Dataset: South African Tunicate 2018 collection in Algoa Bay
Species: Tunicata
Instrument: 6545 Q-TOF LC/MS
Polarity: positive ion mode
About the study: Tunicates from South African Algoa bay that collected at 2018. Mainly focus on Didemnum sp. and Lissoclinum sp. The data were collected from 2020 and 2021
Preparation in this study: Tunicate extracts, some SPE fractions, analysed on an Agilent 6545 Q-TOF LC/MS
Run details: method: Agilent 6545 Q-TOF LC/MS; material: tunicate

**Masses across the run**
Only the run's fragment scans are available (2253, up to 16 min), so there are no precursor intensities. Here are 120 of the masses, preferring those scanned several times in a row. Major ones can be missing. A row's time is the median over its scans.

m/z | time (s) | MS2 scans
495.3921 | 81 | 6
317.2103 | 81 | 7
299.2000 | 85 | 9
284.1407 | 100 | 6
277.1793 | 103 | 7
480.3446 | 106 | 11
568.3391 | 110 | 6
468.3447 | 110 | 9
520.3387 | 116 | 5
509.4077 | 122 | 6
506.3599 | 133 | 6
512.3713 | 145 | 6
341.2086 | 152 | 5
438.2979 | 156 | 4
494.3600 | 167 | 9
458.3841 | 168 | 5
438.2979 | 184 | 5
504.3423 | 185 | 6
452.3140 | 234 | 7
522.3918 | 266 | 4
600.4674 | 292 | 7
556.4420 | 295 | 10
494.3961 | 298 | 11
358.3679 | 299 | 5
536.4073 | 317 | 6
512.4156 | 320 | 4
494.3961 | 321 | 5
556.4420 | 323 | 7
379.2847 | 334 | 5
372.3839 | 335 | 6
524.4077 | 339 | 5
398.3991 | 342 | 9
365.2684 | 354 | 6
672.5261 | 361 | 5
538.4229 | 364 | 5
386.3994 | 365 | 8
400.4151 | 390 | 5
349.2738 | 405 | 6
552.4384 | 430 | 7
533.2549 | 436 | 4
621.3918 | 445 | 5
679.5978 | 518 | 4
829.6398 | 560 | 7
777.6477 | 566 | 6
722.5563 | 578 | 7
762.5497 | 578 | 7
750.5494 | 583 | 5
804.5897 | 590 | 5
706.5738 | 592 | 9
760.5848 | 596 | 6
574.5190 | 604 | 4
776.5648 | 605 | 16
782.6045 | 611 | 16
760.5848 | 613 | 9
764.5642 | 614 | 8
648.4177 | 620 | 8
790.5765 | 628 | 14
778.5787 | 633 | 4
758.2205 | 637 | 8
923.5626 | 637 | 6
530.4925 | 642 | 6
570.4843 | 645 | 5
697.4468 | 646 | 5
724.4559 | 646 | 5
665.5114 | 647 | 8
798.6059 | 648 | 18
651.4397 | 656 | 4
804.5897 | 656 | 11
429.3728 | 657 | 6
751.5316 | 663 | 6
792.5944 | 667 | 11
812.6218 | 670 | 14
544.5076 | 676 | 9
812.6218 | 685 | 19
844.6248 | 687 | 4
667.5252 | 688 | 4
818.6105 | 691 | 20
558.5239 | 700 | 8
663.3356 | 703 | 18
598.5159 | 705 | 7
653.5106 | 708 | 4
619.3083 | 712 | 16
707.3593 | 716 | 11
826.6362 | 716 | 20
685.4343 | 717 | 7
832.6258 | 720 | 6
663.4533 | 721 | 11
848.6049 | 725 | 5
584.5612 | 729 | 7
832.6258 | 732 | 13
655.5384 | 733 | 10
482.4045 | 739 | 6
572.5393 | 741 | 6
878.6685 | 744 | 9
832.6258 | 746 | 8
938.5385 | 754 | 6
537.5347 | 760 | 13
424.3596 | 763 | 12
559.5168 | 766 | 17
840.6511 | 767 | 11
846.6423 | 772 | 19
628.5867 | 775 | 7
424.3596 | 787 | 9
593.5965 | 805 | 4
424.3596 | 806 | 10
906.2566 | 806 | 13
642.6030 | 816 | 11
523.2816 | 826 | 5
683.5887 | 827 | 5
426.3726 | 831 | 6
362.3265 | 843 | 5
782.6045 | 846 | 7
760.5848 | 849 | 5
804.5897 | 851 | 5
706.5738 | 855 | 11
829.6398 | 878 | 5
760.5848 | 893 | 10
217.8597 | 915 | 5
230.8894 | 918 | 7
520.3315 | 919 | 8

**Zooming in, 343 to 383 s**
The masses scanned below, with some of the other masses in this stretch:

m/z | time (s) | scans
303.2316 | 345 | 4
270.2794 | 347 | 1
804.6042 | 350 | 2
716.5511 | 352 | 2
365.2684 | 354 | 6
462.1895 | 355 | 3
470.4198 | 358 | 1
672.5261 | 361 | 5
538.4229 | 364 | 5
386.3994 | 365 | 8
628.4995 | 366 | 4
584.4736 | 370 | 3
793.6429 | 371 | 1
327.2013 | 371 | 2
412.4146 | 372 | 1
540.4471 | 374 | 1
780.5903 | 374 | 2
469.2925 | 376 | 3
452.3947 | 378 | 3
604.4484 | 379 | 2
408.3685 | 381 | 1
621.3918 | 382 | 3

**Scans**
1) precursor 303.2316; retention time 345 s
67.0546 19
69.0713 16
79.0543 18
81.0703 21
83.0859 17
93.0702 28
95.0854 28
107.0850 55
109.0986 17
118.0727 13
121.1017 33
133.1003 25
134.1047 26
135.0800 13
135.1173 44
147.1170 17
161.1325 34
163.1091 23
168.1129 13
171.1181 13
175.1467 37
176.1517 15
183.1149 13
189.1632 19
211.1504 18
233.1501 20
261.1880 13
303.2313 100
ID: Fragments: 175.1467 C13H19+, 161.1325 C12H17+, 135.1173 C10H15+, 107.0850 C8H11+. Composition C20H31O2+; not identified further. Estimated probability 1.00.

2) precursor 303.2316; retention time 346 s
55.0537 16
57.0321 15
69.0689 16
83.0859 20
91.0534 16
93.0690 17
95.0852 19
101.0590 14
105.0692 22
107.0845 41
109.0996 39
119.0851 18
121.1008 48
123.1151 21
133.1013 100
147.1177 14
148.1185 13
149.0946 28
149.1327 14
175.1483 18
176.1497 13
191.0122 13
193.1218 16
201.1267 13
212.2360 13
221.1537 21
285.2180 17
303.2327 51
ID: Assigned ions: 221.1537 C14H21O2+, 133.1013 C10H13+, 121.1008 C9H13+, 107.0845 C8H11+, 105.0692 C8H9+, 83.0859 C6H11+. Composition C20H31O2+; not identified further. Estimated probability 1.00.

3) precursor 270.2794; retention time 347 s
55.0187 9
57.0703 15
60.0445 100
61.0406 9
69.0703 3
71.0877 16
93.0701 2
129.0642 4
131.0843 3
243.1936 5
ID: Ion C17H36NO+, likely [M+H]+ of C17H35NO; structure open. Estimated probability 0.95.
Candidates for C17H35NO [M+H]+, with the chance of each:
N-pentadecylacetamide, CCCCCCCCCCCCCCCNC(C)=O: 0.08
Capsi-amide, CC(=O)NCCCCCCCCCCCCC(C)C: 0.04
something else: 0.88

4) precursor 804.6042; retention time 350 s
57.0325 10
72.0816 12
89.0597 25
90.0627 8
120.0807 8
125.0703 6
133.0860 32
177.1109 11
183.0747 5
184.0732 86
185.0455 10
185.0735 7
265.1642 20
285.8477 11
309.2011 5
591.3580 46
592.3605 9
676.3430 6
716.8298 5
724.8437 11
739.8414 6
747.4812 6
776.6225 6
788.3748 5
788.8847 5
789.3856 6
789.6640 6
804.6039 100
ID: Low-mass fragments fit 133.0860 C6H13O3+, 120.0807 C8H10N+, 89.0597 C4H9O2+, 57.0325 C3H5O+.

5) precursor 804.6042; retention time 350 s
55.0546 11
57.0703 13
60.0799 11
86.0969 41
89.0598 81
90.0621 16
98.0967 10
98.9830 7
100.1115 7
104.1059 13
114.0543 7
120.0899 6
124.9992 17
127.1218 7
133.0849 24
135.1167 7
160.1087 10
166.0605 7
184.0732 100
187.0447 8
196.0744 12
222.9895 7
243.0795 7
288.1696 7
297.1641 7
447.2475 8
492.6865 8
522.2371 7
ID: Low-mass fragments fit 104.1059 C5H14NO+, 89.0598 C4H9O2+, 86.0969 C5H12N+, 60.0799 C3H10N+, 57.0703 C4H9+.

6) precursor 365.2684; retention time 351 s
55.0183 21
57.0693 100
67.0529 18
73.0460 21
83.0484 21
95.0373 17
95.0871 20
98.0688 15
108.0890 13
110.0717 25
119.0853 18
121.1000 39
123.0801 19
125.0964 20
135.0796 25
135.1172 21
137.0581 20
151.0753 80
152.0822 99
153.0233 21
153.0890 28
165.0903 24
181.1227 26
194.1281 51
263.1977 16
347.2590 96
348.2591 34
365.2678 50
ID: Fragments: 347.2590 C22H35O3+, 57.0693 C4H9+. Composition C22H37O4+; not identified further. Estimated probability 0.98.

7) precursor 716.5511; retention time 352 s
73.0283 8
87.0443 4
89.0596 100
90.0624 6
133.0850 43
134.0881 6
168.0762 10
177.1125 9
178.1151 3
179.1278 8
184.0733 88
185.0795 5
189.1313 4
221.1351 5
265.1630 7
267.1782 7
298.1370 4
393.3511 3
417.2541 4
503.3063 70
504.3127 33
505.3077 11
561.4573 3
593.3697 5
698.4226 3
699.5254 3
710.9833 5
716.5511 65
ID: Low-mass fragments fit 89.0596 C4H9O2+, 73.0283 C3H5O2+.

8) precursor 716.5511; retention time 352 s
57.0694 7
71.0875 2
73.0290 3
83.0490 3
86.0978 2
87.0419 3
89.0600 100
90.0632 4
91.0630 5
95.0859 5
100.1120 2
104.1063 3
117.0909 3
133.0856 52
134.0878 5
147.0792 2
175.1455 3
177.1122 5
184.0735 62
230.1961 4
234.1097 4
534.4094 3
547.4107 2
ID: Low-mass fragments fit 95.0859 C7H11+, 89.0600 C4H9O2+, 57.0694 C4H9+.

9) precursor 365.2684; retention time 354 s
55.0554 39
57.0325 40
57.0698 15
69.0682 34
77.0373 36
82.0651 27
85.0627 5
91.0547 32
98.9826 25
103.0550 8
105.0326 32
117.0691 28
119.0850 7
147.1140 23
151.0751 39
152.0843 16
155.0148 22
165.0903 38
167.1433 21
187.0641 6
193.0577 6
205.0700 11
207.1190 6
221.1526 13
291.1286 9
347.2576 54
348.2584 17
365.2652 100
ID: Fragments: 347.2576 C22H35O3+, 57.0325 C3H5O+. Composition C22H37O4+; not identified further. Estimated probability 0.99.
Candidates, with the chance of each:
Unoprostone, CCCCCCCC(=O)CCC1C(O)CC(O)C1CC=CCCCC(=O)O as [M+H-H2O]+: 0.09
CC(=O)OCCC(C)CCC1C(C(=O)O)=CCC2C(C)(C)CCCC12C as [M+H]+: 0.07
something else: 0.84

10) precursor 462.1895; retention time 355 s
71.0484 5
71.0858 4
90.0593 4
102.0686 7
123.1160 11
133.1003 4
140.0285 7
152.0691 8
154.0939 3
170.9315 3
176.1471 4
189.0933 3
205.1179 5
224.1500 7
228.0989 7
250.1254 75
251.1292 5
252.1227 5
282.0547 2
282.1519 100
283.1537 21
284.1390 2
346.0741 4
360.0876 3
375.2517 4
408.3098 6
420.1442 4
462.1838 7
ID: Ion formula probably C25H29NNaO6+. A better scan would help confirm this. Some main peaks are unassigned, so the spectrum may be mixed.

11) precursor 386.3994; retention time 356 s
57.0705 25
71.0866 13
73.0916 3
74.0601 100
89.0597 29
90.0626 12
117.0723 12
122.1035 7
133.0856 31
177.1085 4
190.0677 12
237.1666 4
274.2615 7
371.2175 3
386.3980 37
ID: Composition C24H52NO2+; not identified further. Estimated probability 0.94.
Candidates for C24H48O2 [M+NH4]+, with the chance of each:
lignoceric acid, CCCCCCCCCCCCCCCCCCCCCCCC(=O)O: 0.11
Lauryl laurate, CCCCCCCCCCCCOC(=O)CCCCCCCCCCC: 0.04
something else: 0.85

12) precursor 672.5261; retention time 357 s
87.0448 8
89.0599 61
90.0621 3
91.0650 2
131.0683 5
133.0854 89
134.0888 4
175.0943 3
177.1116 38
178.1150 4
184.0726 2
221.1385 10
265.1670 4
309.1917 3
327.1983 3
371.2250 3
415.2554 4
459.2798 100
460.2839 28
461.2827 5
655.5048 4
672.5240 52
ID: Assigned product ions: 459.2798 C20H43O11+, 133.0854 C6H13O3+, 89.0599 C4H9O2+. Ion C34H74NO11+, likely [M+NH4]+ of C34H70O11; structure open. Estimated probability 0.90.
Candidates for C34H70O11 [M+NH4]+, with the chance of each:
CCCCCCCCCCCCCCOCCOCCOCCOCCOCCOCCOCCOCCOCCOCCO: 0.28
CCCCCCCCCCCCC(C)OCCOCCOCCOCCOCCOCCOCCOCCOCCOCCO (in silico): 0.05
something else: 0.67

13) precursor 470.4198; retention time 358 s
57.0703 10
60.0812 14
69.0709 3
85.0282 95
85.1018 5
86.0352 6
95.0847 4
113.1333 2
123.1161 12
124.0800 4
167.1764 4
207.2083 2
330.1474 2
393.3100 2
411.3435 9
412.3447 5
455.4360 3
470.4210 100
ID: Assigned product ions: 411.3435 C25H47O4+, 123.1161 C9H15+, 85.1018 C6H13+, 85.0282 C4H5O2+, 60.0812 C3H10N+, 57.0703 C4H9+. CAR 21:0, C28H55NO4, [M+H]+; acylcarnitine by its class-specific fragments.

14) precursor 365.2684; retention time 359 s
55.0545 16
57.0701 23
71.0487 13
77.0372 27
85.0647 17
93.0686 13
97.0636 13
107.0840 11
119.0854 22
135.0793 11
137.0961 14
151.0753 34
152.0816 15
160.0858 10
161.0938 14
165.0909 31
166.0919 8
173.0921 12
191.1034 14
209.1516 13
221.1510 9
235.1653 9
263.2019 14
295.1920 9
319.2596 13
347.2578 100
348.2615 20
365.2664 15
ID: Assigned product ions: 347.2578 C22H35O3+, 151.0753 C9H11O2+. Composition C22H37O4+; not identified further. Estimated probability 0.98.
Candidates for C22H36O4 [M+H]+, with the chance of each:
CCCCC(C)(O)CC=CC1=C(CCCCCCC(=O)OC)C(=O)CC1: 0.15
something else: 0.85

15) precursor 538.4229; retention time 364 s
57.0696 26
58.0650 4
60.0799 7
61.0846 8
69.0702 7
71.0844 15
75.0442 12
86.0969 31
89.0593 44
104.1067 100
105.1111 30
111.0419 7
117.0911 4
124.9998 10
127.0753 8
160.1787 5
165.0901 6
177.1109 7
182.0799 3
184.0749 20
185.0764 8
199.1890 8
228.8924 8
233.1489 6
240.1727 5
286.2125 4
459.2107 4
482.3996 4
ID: Peaks explained: 104.1067 C5H14NO+, 86.0969 C5H12N+, 57.0696 C4H9+. Ion C28H61NO6P+, likely [M+H]+ of C28H60NO6P; structure open. Estimated probability 0.90.

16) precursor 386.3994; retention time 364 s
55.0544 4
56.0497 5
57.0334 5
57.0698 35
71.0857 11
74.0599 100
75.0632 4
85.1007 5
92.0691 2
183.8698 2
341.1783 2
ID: Assigned product ions: 74.0599 C3H8NO+, 57.0698 C4H9+. Ion C24H52NO2+, likely [M+H]+ of C24H51NO2; structure open. Estimated probability 0.82.

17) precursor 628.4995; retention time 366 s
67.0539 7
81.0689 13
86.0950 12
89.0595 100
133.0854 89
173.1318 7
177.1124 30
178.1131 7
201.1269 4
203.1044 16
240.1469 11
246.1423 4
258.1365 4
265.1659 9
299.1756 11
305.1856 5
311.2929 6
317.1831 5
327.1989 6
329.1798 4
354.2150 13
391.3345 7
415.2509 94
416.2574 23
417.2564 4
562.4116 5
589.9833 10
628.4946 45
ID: Fragment formulas: 415.2509 C18H39O10+, 133.0854 C6H13O3+, 89.0595 C4H9O2+. Ion C32H70NO10+, likely [M+NH4]+ of C32H66O10; structure open. Estimated probability 0.71.
Candidates for C32H66O10 [M+NH4]+, with the chance of each:
CCCCCCCCCCCCCCOCCOCCOCCOCCOCCOCCOCCOCCOCCO: 0.28
CCCCCCCCCCCCC(C)OCCOCCOCCOCCOCCOCCOCCOCCOCCO (in silico): 0.07
something else: 0.65

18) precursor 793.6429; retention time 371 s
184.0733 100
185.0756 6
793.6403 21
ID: Ion C43H90N2O8P+, likely [M+NH4]+ of C43H86NO8P; structure open. Estimated probability 0.92.

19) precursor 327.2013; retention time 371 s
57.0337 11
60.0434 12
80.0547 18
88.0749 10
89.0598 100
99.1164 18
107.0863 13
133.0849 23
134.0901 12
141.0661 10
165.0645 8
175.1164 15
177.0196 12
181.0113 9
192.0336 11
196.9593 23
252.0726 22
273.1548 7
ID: Assigned ions: 133.0849 C6H13O3+, 99.1164 C7H15+, 89.0598 C4H9O2+, 57.0337 C3H5O+. Likely heptaethylene glycol, OCCOCCOCCOCCOCCOCCOCCO (C14H30O8, [M+H]+).

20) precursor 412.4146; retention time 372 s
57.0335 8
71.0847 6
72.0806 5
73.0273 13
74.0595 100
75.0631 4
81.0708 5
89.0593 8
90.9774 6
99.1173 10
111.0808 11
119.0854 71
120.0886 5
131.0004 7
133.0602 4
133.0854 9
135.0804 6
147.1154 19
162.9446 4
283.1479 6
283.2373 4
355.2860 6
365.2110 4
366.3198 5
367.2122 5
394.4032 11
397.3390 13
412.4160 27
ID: Assigned ions: 394.4032 C26H52NO+, 119.0854 C9H11+, 111.0808 C7H11O+, 99.1173 C7H15+, 74.0595 C3H8NO+, 73.0273 C3H5O2+. Ion formula probably C26H54NO2+. Estimated probability 0.85.

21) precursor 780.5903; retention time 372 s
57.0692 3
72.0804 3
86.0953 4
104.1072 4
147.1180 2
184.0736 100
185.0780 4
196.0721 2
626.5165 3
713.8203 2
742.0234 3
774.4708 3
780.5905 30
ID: Composition C45H83NO7P+; not identified further. Estimated probability 0.99.

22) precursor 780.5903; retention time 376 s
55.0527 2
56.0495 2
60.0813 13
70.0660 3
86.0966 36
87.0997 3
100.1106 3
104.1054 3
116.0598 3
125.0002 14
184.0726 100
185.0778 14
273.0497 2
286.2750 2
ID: Assigned ions: 184.0726 C5H15NO4P+, 125.0002 C2H6O4P+, 86.0966 C5H12N+, 60.0813 C3H10N+. Composition C45H83NO7P+; not identified further. Estimated probability 0.99.

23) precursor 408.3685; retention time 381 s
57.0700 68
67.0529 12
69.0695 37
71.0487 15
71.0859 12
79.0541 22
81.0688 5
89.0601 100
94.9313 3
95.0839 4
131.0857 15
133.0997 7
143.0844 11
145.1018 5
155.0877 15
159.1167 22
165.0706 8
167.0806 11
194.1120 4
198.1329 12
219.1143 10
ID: Fragment formulas: 159.1167 C12H15+, 79.0541 C6H7+, 69.0695 C5H9+, 57.0700 C4H9+. Ion formula probably C22H50NO5+. Estimated probability 0.53.
Candidates for C22H46O5 [M+NH4]+, with the chance of each:
2-[2-[2-(2-tetradecoxyethoxy)ethoxy]ethoxy]ethanol, CCCCCCCCCCCCCCOCCOCCOCCOCCO: 0.31
something else: 0.69

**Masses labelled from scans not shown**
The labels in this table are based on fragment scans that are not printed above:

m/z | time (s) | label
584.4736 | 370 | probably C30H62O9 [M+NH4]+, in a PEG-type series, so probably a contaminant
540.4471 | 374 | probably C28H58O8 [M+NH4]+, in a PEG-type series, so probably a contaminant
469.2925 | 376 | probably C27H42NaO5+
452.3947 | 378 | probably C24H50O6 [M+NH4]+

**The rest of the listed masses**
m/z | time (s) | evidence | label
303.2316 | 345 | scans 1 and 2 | C20H31O2+
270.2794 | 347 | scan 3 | probably C17H35NO [M+H]+
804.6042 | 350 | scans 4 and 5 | unknown
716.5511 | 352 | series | likely a PEG-type polymer or detergent, one of a series 44.026 Da apart in neutral mass
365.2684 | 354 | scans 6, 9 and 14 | C22H37O4+
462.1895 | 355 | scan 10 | tentatively C25H29NNaO6+ (the spectrum may be mixed)
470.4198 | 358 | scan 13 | CAR 21:0, C28H55NO4 [M+H]+
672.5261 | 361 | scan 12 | probably C34H70O11 [M+NH4]+, in a PEG-type series, so probably a contaminant
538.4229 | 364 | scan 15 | probably C28H60NO6P [M+H]+
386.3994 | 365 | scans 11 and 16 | probably C24H51NO2 [M+H]+
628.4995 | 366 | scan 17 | probably C32H66O10 [M+NH4]+, in a PEG-type series, so probably a contaminant
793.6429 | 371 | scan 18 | probably C43H86NO8P [M+NH4]+
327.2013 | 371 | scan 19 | likely heptaethylene glycol, C14H30O8 [M+H]+, usually a lab contaminant
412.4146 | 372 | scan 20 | tentatively C26H54NO2+
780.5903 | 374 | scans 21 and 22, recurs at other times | C45H83NO7P+ (perhaps background, or a peak's tail)
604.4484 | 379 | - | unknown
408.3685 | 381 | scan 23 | tentatively C22H50NO5+
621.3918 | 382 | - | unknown